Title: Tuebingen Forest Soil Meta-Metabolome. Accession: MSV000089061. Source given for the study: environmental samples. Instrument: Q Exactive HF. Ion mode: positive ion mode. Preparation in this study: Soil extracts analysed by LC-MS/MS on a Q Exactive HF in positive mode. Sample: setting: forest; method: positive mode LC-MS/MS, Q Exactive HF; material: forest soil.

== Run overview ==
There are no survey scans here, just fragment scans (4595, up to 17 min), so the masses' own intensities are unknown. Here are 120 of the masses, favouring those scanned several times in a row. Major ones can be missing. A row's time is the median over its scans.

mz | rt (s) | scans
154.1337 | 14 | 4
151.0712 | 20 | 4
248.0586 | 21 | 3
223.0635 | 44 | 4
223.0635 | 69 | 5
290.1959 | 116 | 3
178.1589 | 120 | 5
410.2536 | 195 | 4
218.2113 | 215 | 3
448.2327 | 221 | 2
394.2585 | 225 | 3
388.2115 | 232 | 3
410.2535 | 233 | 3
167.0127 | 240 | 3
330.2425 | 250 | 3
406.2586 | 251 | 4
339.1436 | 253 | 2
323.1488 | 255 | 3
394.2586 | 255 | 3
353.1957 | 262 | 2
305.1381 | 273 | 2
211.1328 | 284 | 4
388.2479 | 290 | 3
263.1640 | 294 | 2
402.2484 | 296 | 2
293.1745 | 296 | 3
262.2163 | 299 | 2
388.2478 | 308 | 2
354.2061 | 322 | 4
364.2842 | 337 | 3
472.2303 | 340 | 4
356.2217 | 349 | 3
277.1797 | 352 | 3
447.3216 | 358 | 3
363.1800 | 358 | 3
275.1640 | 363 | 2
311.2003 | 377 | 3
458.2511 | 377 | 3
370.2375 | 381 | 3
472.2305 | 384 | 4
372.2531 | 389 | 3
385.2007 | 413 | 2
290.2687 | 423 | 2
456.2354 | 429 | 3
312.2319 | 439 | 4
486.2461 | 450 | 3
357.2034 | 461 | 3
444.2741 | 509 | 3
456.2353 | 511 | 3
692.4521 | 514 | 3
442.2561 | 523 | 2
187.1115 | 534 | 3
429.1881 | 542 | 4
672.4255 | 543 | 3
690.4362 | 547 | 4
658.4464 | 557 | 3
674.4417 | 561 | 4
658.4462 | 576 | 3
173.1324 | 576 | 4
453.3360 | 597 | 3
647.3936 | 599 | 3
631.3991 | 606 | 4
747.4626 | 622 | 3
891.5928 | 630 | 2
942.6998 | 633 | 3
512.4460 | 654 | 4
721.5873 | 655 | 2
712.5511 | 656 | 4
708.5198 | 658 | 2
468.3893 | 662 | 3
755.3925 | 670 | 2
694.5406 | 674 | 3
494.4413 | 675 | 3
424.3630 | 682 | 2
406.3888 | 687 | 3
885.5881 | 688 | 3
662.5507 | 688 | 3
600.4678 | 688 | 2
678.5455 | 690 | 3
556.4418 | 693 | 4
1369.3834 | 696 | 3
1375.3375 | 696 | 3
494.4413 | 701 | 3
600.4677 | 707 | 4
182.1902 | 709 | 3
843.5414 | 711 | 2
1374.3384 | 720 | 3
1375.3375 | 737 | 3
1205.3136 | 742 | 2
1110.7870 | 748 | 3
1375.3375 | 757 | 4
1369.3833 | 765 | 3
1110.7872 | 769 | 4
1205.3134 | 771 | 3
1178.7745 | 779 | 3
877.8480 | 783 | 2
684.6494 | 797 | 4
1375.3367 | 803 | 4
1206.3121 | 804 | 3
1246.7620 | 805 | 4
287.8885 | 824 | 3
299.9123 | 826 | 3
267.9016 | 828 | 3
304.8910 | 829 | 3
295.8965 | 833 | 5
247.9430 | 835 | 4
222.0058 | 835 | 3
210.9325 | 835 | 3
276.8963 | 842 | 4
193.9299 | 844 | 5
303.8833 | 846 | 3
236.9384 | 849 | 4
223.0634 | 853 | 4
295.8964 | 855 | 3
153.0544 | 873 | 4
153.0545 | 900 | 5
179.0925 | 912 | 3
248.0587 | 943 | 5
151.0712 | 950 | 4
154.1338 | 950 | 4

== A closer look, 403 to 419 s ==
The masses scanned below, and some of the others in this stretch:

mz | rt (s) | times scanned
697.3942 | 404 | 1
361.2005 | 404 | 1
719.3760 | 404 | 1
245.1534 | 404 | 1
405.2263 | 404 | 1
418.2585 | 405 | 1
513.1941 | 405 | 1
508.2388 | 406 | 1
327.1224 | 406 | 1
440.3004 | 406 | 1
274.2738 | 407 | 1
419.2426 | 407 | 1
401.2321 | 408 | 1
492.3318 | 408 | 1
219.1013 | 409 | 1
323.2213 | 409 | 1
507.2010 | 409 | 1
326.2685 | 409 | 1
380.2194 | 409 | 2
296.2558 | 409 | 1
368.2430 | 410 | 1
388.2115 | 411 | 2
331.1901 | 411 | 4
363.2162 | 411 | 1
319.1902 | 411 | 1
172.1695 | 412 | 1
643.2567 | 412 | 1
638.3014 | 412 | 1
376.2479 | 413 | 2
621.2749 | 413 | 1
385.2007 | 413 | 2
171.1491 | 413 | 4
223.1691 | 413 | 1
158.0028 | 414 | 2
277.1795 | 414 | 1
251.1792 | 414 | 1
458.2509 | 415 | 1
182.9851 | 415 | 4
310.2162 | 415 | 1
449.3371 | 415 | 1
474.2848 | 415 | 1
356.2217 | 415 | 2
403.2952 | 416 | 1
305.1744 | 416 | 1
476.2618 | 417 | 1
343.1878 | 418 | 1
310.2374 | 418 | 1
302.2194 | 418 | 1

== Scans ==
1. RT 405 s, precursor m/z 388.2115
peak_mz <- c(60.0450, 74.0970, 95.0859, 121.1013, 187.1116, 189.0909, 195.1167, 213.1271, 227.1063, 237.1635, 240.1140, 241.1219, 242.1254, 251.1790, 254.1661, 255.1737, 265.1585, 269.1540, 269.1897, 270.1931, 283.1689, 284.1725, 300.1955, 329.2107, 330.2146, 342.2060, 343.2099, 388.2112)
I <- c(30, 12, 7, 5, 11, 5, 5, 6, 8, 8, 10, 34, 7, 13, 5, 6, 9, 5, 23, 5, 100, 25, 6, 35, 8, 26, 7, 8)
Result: Ion C22H30NO5+, likely [M+H]+ of C22H29NO5; structure open. Class: Prenol lipids.
Fragment ions: 388.2112 C22H30NO5+ precursor; 342.2060 C21H28NO3+ loss of CH2O2; 329.2107 C21H29O3+ loss of CHNO2; 300.1955 C19H26NO2+ loss of C3H4O3; 283.1689 C19H23O2+; 269.1897 C19H25O+; 269.1540 C18H21O2+; 265.1585 C19H21O+; 255.1737 C18H23O+; 251.1790 C19H23+; 241.1219 C16H17O2+; 240.1140 C16H16O2+•; 237.1635 C18H21+; 227.1063 C15H15O2+; 213.1271 C15H17O+; 195.1167 C15H15+; 189.0909 C12H13O2+; 187.1116 C13H15O+; 95.0859 C7H11+; 74.0970 C4H12N+; 60.0450 C2H6NO+

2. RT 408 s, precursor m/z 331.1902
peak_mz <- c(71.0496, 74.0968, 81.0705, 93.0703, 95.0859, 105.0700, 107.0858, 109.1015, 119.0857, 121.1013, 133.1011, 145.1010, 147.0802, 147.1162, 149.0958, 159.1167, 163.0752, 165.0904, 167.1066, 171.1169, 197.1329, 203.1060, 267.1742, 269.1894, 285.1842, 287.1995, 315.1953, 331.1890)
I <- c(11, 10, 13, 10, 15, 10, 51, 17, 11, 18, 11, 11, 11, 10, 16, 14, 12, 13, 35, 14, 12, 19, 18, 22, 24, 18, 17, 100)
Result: The ion is C20H27O4+.
Fragment ions: 331.1890 C20H27O4+ precursor; 285.1842 C19H25O2+ loss of CH2O2; 269.1894 C19H25O+ loss of CH2O3; 267.1742 C19H23O+ loss of CH2O2 + H2O; 203.1060 C13H15O2+; 197.1329 C15H17+; 167.1066 C10H15O2+; 165.0904 C10H13O2+; 163.0752 C10H11O2+; 149.0958 C10H13O+; 147.0802 C10H11O+; 119.0857 C9H11+; 109.1015 C8H13+; 107.0858 C8H11+; 105.0700 C8H9+; 95.0859 C7H11+; 93.0703 C7H9+; 81.0705 C6H9+; 71.0496 C4H7O+

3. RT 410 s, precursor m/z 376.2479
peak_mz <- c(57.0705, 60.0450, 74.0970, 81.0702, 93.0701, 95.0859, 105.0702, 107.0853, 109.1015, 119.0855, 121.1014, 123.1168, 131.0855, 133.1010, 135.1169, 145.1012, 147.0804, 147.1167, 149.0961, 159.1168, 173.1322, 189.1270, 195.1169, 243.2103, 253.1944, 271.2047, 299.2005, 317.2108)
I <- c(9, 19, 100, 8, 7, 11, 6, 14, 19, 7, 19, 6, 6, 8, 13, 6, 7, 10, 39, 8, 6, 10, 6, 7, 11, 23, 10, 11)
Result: The ion is C22H34NO4+.
Fragment ions: 317.2108 C20H29O3+ loss of C2H5NO; 299.2005 C20H27O2+ loss of C2H7NO2; 253.1944 C19H25+; 243.2103 C18H27+; 195.1169 C15H15+; 189.1270 C13H17O+; 149.0961 C10H13O+; 147.0804 C10H11O+; 123.1168 C9H15+; 119.0855 C9H11+; 109.1015 C8H13+; 107.0853 C8H11+; 105.0702 C8H9+; 95.0859 C7H11+; 93.0701 C7H9+; 81.0702 C6H9+; 74.0970 C4H12N+; 60.0450 C2H6NO+; 57.0705 C4H9+

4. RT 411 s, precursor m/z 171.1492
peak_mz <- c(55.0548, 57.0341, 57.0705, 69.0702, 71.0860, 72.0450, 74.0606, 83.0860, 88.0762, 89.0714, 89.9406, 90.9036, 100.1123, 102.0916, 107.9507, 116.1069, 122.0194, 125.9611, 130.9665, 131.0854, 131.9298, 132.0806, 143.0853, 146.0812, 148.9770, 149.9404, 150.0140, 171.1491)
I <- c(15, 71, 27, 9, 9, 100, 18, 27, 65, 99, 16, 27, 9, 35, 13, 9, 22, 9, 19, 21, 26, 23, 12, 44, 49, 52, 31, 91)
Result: Ion C9H19N2O+, likely [M+H]+ of C9H18N2O; structure open.
Fragment ions: 171.1491 C9H19N2O+ precursor; 116.1069 C6H14NO+ loss of C3H5N; 102.0916 C5H12NO+ loss of C4H7N; 100.1123 C6H14N+ loss of C3H5NO; 89.0714 C3H9N2O+ loss of C6H10; 88.0762 C4H10NO+ loss of C5H9N; 83.0860 C6H11+ loss of C3H8N2O; 74.0606 C3H8NO+ loss of C6H11N; 72.0450 C3H6NO+ loss of C6H13N; 71.0860 C5H11+; 69.0702 C5H9+; 57.0705 C4H9+; 57.0341 C3H5O+; 55.0548 C4H7+

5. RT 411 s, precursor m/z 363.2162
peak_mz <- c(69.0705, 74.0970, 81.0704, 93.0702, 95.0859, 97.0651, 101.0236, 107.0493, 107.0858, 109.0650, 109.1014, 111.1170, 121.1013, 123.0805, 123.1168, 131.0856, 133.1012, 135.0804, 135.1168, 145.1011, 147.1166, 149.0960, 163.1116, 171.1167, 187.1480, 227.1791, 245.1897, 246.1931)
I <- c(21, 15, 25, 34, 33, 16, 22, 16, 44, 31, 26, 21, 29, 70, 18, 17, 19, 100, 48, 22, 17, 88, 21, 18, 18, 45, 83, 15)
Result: Ion C21H31O5+, likely [M+H]+ of C21H30O5; structure open.
Fragment ions: 245.1897 C17H25O+; 227.1791 C17H23+; 187.1480 C14H19+; 163.1116 C11H15O+; 149.0960 C10H13O+; 135.0804 C9H11O+; 123.1168 C9H15+; 123.0805 C8H11O+; 111.1170 C8H15+; 109.1014 C8H13+; 109.0650 C7H9O+; 107.0858 C8H11+; 107.0493 C7H7O+; 101.0236 C4H5O3+; 97.0651 C6H9O+; 95.0859 C7H11+; 93.0702 C7H9+; 81.0704 C6H9+; 69.0705 C5H9+
Chance of each structure for C21H30O5 [M+H]+: 0.18 CC1(COC(=O)CCC(=O)O)CCCC2(C)C3CCC(=O)C=C3CCC12; 0.06 C=CC1CCC23CCC(=O)C2C(C(C)CC3)C(OC(=O)COC(C)=O)C1; 0.76 none of these

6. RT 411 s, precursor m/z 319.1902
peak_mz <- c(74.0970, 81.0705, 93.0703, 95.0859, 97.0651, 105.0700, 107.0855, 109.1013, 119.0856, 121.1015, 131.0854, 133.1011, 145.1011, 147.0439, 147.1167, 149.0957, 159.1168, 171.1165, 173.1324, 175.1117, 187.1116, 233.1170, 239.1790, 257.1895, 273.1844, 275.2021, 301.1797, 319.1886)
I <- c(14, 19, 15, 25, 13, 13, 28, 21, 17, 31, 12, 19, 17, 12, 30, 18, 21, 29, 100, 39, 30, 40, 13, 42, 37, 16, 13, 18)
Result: The ion is C19H27O4+.
Fragment ions: 319.1886 C19H27O4+ precursor; 301.1797 C19H25O3+ loss of H2O; 273.1844 C18H25O2+ loss of CH2O2; 257.1895 C18H25O+ loss of CH2O3; 239.1790 C18H23+ loss of CH4O4; 233.1170 C14H17O3+ loss of C5H10O; 187.1116 C13H15O+; 175.1117 C12H15O+; 149.0957 C10H13O+; 147.0439 C9H7O2+; 119.0856 C9H11+; 109.1013 C8H13+; 107.0855 C8H11+; 105.0700 C8H9+; 97.0651 C6H9O+; 95.0859 C7H11+; 93.0703 C7H9+; 81.0705 C6H9+

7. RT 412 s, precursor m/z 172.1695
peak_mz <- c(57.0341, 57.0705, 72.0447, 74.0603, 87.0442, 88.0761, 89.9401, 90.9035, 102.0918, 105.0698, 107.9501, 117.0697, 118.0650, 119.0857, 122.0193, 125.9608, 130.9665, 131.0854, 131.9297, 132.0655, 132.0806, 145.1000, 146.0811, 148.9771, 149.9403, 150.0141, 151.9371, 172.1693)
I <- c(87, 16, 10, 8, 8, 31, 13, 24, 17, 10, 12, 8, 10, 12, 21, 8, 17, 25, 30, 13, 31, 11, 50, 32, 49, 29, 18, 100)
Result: Ion C10H22NO+, likely [M+H]+ of C10H21NO; structure open. Much of the strong signal is not assigned to this ion.

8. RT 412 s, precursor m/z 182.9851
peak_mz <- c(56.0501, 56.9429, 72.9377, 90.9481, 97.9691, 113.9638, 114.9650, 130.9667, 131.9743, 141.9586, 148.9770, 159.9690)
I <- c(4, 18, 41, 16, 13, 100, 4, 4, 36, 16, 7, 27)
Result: Reads as inorganic or metal-containing ion.

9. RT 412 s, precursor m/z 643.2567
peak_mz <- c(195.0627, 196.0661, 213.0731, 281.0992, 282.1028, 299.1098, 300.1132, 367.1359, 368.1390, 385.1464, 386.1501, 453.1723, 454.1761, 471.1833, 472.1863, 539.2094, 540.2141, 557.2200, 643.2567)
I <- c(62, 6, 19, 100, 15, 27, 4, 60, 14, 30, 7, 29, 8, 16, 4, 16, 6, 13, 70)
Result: Likely CC(O)CC(=O)OC(C)CC(=O)OC(C)CC(=O)OC(C)CC(=O)OC(C)CC(=O)OC(C)CC(=O)OC(C)CC(=O)O (C28H44O15, [M+Na]+). Class: Carboxylic acids and derivatives.
Fragment ions: 643.2567 C28H44NaO15+ precursor; 557.2200 C24H38NaO13+ loss of C4H6O2; 539.2094 C24H36NaO12+; 471.1833 C20H32NaO11+; 453.1723 C20H30NaO10+; 385.1464 C16H26NaO9+; 367.1359 C16H24NaO8+; 299.1098 C12H20NaO7+; 281.0992 C12H18NaO6+; 213.0731 C8H14NaO5+; 195.0627 C8H12NaO4+
Chance of each structure for C28H44O15 [M+Na]+: 0.80 CC(O)CC(=O)OC(C)CC(=O)OC(C)CC(=O)OC(C)CC(=O)OC(C)CC(=O)OC(C)CC(=O)OC(C)CC(=O)O; 0.20 none of these

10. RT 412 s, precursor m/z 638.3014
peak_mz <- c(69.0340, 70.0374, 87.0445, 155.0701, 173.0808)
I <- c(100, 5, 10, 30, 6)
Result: Appears at about the same time as scan 9, and together they fit one molecule, C28H44O15, as [M+Na]+ there and [M+NH4]+ here. Likely CC(O)CC(=O)OC(C)CC(=O)OC(C)CC(=O)OC(C)CC(=O)OC(C)CC(=O)OC(C)CC(=O)OC(C)CC(=O)O (C28H44O15, [M+NH4]+). Class: Carboxylic acids and derivatives.
Fragment ions: 173.0808 C8H13O4+; 155.0701 C8H11O3+; 87.0445 C4H7O2+; 69.0340 C4H5O+
Chance of each structure for C28H44O15 [M+NH4]+: 0.78 CC(O)CC(=O)OC(C)CC(=O)OC(C)CC(=O)OC(C)CC(=O)OC(C)CC(=O)OC(C)CC(=O)OC(C)CC(=O)O; 0.22 none of these

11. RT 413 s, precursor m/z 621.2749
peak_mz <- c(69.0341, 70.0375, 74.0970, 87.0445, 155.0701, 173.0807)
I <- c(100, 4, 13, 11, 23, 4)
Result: Elutes with scan 9, and the two masses fit one molecule, C28H44O15, as [M+Na]+ there and [M+H]+ here. Likely CC(O)CC(=O)OC(C)CC(=O)OC(C)CC(=O)OC(C)CC(=O)OC(C)CC(=O)OC(C)CC(=O)OC(C)CC(=O)O (C28H44O15, [M+H]+). Class: Carboxylic acids and derivatives.
Fragment ions: 173.0807 C8H13O4+; 155.0701 C8H11O3+; 87.0445 C4H7O2+; 69.0341 C4H5O+
Chance of each structure for C28H44O15 [M+H]+: 0.74 CC(O)CC(=O)OC(C)CC(=O)OC(C)CC(=O)OC(C)CC(=O)OC(C)CC(=O)OC(C)CC(=O)OC(C)CC(=O)O; 0.26 none of these

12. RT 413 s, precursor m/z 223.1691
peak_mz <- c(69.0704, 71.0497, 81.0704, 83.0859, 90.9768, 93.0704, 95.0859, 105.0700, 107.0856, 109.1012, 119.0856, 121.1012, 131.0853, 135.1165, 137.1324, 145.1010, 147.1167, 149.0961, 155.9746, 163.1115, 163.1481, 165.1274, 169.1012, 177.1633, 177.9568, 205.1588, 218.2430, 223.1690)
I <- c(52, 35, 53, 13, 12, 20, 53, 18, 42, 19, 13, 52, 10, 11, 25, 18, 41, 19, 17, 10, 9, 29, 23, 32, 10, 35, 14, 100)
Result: The ion is C14H23O2+.
Fragment ions: 223.1690 C14H23O2+ precursor; 205.1588 C14H21O+ loss of H2O; 177.1633 C13H21+ loss of CH2O2; 165.1274 C11H17O+ loss of C3H6O; 163.1481 C12H19+ loss of C2H4O2; 163.1115 C11H15O+ loss of C3H8O; 149.0961 C10H13O+ loss of C4H10O; 137.1324 C10H17+ loss of C4H6O2; 119.0856 C9H11+; 109.1012 C8H13+; 107.0856 C8H11+; 105.0700 C8H9+; 95.0859 C7H11+; 93.0704 C7H9+; 83.0859 C6H11+; 81.0704 C6H9+; 71.0497 C4H7O+; 69.0704 C5H9+

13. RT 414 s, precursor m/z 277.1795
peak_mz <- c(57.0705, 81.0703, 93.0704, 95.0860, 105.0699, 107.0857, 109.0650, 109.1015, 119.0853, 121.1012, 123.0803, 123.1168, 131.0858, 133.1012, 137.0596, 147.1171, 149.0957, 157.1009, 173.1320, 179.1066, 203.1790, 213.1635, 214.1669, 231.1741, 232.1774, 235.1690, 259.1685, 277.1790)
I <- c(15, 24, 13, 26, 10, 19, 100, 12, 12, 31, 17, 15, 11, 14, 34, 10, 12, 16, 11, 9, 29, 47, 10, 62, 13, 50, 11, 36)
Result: [M+H]+ of C17H24O3; best candidate, uncertain: 13-Keto-8(14)-Podocarpen-18-oic acid, CC1(C(=O)O)CCCC2(C)C3CCC(=O)C=C3CCC12.
Fragment ions: 277.1790 C17H25O3+ precursor; 259.1685 C17H23O2+ loss of H2O; 235.1690 C15H23O2+ loss of C2H2O; 231.1741 C16H23O+ loss of CH2O2; 213.1635 C16H21+ loss of CH2O2 + H2O; 203.1790 C15H23+ loss of C2H2O3; 179.1066 C11H15O2+ loss of C6H10O; 157.1009 C12H13+; 149.0957 C10H13O+; 137.0596 C8H9O2+; 123.1168 C9H15+; 123.0803 C8H11O+; 119.0853 C9H11+; 109.1015 C8H13+; 109.0650 C7H9O+; 107.0857 C8H11+; 105.0699 C8H9+; 95.0860 C7H11+; 93.0704 C7H9+; 81.0703 C6H9+; 57.0705 C4H9+
Chance of each structure for C17H24O3 [M+H]+: 0.59 13-Keto-8(14)-Podocarpen-18-oic acid, CC1(C(=O)O)CCCC2(C)C3CCC(=O)C=C3CCC12; 0.41 none of these

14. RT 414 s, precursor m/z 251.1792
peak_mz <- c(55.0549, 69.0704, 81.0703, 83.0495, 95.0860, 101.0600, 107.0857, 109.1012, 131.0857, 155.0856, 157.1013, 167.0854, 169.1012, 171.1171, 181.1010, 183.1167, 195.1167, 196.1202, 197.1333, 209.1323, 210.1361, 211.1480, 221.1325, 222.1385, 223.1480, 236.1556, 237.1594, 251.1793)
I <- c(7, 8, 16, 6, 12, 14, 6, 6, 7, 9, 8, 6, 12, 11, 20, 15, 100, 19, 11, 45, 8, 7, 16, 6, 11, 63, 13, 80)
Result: The ion is C19H23+.
Fragment ions: 251.1793 C19H23+ precursor; 236.1556 C18H20+•; 223.1480 C17H19+ loss of C2H4; 221.1325 C17H17+ loss of C2H6; 211.1480 C16H19+ loss of C3H4; 209.1323 C16H17+ loss of C3H6; 197.1333 C15H17+ loss of C4H6; 195.1167 C15H15+ loss of C4H8; 183.1167 C14H15+ loss of C5H8; 181.1010 C14H13+ loss of C5H10; 169.1012 C13H13+ loss of C6H10; 167.0854 C13H11+ loss of C6H12; 157.1013 C12H13+ loss of C7H10; 155.0856 C12H11+ loss of C7H12; 109.1012 C8H13+; 107.0857 C8H11+; 95.0860 C7H11+; 81.0703 C6H9+; 69.0704 C5H9+; 55.0549 C4H7+

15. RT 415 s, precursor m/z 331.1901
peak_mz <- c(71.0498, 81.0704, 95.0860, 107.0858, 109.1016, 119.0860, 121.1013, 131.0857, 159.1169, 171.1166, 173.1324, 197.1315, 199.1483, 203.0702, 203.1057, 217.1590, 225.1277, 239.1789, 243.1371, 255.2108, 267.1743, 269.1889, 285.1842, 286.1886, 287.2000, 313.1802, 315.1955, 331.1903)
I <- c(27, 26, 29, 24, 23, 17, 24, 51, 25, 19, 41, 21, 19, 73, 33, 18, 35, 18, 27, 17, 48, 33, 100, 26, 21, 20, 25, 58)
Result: Ion C20H27O4+, likely [M+H]+ of C20H26O4; structure open.
Fragment ions: 331.1903 C20H27O4+ precursor; 313.1802 C20H25O3+ loss of H2O; 287.2000 C19H27O2+ loss of CO2; 285.1842 C19H25O2+ loss of CH2O2; 267.1743 C19H23O+ loss of CH2O2 + H2O; 243.1371 C16H19O2+ loss of C4H8O2; 239.1789 C18H23+ loss of C2H4O4; 225.1277 C16H17O+; 217.1590 C15H21O+; 203.0702 C12H11O3+; 199.1483 C15H19+; 119.0860 C9H11+; 109.1016 C8H13+; 107.0858 C8H11+; 95.0860 C7H11+; 81.0704 C6H9+; 71.0498 C4H7O+

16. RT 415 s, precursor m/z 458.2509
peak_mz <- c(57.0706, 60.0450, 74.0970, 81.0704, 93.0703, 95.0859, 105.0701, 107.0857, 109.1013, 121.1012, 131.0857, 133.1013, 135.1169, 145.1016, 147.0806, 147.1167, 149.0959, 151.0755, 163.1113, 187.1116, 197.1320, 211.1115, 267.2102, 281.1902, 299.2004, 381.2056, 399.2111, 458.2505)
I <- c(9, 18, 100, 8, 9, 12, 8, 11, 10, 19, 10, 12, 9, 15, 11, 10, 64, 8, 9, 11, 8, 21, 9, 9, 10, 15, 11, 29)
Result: Small ions: 151.0755 C9H11O2+, 149.0959 C10H13O+, 109.1013 C8H13+, 107.0857 C8H11+, 105.0701 C8H9+, 95.0859 C7H11+, 93.0703 C7H9+.

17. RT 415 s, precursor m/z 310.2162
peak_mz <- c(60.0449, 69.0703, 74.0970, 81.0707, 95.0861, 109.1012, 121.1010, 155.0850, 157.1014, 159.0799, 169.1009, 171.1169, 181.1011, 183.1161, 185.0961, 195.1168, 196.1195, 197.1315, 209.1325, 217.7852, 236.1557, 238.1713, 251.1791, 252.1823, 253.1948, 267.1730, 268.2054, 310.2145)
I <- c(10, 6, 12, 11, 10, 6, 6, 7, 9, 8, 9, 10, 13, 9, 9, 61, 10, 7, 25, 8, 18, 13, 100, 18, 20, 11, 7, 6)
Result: Tentative composition C21H28NO+.
Fragment ions: 310.2145 C21H28NO+ precursor; 268.2054 C19H26N+ loss of C2H2O; 253.1948 C19H25+ loss of C2H3NO; 251.1791 C19H23+ loss of C2H5NO; 238.1713 C18H22+•; 236.1557 C18H20+•; 209.1325 C16H17+; 195.1168 C15H15+; 185.0961 C13H13O+; 183.1161 C14H15+; 181.1011 C14H13+; 169.1009 C13H13+; 159.0799 C11H11O+; 157.1014 C12H13+; 155.0850 C12H11+; 109.1012 C8H13+; 95.0861 C7H11+; 81.0707 C6H9+; 74.0970 C4H12N+; 69.0703 C5H9+; 60.0449 C2H6NO+

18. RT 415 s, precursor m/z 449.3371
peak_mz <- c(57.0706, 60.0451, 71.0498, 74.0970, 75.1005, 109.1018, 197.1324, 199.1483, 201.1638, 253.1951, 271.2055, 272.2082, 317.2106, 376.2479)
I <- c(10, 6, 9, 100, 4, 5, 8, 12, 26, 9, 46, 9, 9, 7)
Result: Tentative composition C26H45N2O4+. Another ion of the same compound would help confirm this.
Fragment ions: 376.2479 C22H34NO4+ loss of C4H11N; 317.2106 C20H29O3+; 271.2055 C19H27O+; 201.1638 C15H21+; 199.1483 C15H19+; 197.1324 C15H17+; 109.1018 C8H13+; 74.0970 C4H12N+; 71.0498 C4H7O+; 60.0451 C2H6NO+; 57.0706 C4H9+

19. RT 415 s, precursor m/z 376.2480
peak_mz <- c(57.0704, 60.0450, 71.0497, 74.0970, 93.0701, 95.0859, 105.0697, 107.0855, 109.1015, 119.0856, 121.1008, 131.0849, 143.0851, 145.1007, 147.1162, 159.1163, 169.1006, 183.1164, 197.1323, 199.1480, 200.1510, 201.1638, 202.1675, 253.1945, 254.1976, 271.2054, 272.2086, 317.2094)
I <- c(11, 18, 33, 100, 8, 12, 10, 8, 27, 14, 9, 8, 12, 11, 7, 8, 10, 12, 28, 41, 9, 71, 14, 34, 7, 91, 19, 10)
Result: The ion is C22H34NO4+. Class: Prenol lipids.
Fragment ions: 271.2054 C19H27O+; 253.1945 C19H25+; 201.1638 C15H21+; 199.1480 C15H19+; 197.1323 C15H17+; 183.1164 C14H15+; 169.1006 C13H13+; 143.0851 C11H11+; 119.0856 C9H11+; 109.1015 C8H13+; 107.0855 C8H11+; 105.0697 C8H9+; 95.0859 C7H11+; 93.0701 C7H9+; 74.0970 C4H12N+; 71.0497 C4H7O+; 60.0450 C2H6NO+; 57.0704 C4H9+

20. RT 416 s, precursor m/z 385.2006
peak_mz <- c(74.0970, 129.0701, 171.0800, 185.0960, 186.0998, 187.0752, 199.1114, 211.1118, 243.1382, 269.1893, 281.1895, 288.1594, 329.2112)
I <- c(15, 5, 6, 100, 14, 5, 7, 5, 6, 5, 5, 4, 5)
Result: Ion C23H29O5+, likely [M+H]+ of C23H28O5; structure open.
Fragment ions: 329.2112 C21H29O3+ loss of C2O2; 281.1895 C20H25O+; 269.1893 C19H25O+; 243.1382 C16H19O2+; 211.1118 C15H15O+; 199.1114 C14H15O+; 187.0752 C12H11O2+; 185.0960 C13H13O+; 171.0800 C12H11O+; 129.0701 C10H9+

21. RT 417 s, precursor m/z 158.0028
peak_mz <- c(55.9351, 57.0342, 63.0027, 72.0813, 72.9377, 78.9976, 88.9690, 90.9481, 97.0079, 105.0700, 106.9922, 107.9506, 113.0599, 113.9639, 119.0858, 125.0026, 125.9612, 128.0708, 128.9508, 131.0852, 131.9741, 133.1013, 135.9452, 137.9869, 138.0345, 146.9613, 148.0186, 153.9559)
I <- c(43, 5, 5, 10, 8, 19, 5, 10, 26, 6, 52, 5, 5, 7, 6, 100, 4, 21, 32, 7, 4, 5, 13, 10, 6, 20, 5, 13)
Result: Unassigned.

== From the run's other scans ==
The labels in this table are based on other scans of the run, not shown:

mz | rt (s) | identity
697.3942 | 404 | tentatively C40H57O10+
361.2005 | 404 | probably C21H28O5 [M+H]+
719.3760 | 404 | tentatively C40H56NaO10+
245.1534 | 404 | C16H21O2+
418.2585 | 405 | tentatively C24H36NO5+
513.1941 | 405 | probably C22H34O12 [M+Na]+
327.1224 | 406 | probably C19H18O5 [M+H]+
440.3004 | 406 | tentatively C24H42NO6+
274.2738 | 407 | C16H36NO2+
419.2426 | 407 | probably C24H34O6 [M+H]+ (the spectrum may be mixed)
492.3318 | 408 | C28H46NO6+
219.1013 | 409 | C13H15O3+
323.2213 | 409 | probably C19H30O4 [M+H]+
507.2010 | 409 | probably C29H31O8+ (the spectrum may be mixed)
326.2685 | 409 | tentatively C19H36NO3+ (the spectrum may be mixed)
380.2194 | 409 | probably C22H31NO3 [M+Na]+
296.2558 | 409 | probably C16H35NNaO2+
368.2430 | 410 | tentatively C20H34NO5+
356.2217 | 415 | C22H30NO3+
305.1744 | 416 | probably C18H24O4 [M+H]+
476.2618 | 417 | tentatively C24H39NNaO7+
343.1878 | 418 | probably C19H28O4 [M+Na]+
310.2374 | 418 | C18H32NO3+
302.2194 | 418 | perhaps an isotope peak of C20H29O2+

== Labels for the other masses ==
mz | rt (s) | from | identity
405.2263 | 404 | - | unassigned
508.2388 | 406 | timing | probably [M+NH4]+ of the molecule that gives 513.1941 (C22H34O12)
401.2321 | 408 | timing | probably [M+H-H2O]+ of the molecule that gives 419.2426 (C24H34O6)
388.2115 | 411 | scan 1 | probably C22H29NO5 [M+H]+
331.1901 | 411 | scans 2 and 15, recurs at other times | probably C20H26O4 [M+H]+ (perhaps background, or a peak's tail)
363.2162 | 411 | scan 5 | probably C21H30O5 [M+H]+
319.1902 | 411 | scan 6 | C19H27O4+
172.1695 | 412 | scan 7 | probably C10H21NO [M+H]+ (the spectrum may be mixed)
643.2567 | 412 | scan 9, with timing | probably [M+Na]+ of the molecule that gives 621.2749 (C28H44O15), usually a lab contaminant
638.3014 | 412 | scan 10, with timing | probably [M+NH4]+ of the molecule that gives 621.2749 (C28H44O15), usually a lab contaminant
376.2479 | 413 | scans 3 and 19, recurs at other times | C22H34NO4+ (perhaps background, or a peak's tail)
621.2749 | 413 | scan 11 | likely CC(O)CC(=O)OC(C)CC(=O)OC(C)CC(=O)OC(C)CC(=O)OC(C)CC(=O)OC(C)CC(=O)OC(C)CC(=O)O, C28H44O15 [M+H]+, usually a lab contaminant
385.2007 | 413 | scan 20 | probably C23H28O5 [M+H]+
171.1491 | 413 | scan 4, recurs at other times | probably C9H18N2O [M+H]+ (perhaps background, or a peak's tail)
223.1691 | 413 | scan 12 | C14H23O2+
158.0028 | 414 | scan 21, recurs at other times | unassigned (perhaps background, or a peak's tail)
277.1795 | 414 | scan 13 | tentatively 13-Keto-8(14)-Podocarpen-18-oic acid, C17H24O3 [M+H]+
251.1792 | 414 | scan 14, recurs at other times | C19H23+ (perhaps background, or a peak's tail)
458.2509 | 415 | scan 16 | unassigned
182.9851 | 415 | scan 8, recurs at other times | probably an inorganic or metal-containing ion (perhaps background, or a peak's tail)
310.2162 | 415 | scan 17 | tentatively C21H28NO+
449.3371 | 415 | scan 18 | tentatively C26H45N2O4+
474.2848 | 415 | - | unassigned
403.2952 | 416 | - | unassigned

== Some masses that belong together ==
- At 405 s, 2 masses probably come from one molecule, C22H34O12: 513.1941 [M+Na]+ and 508.2388 [M+NH4]+.
- At 407 s, 2 masses probably come from one molecule, C24H34O6: 419.2426 [M+H]+ and 401.2321 [M+H-H2O]+.
- At 413 s, 3 masses probably come from one molecule, likely CC(O)CC(=O)OC(C)CC(=O)OC(C)CC(=O)OC(C)CC(=O)OC(C)CC(=O)OC(C)CC(=O)OC(C)CC(=O)O (C28H44O15), usually a lab contaminant: 621.2749 [M+H]+, 643.2567 [M+Na]+ and 638.3014 [M+NH4]+.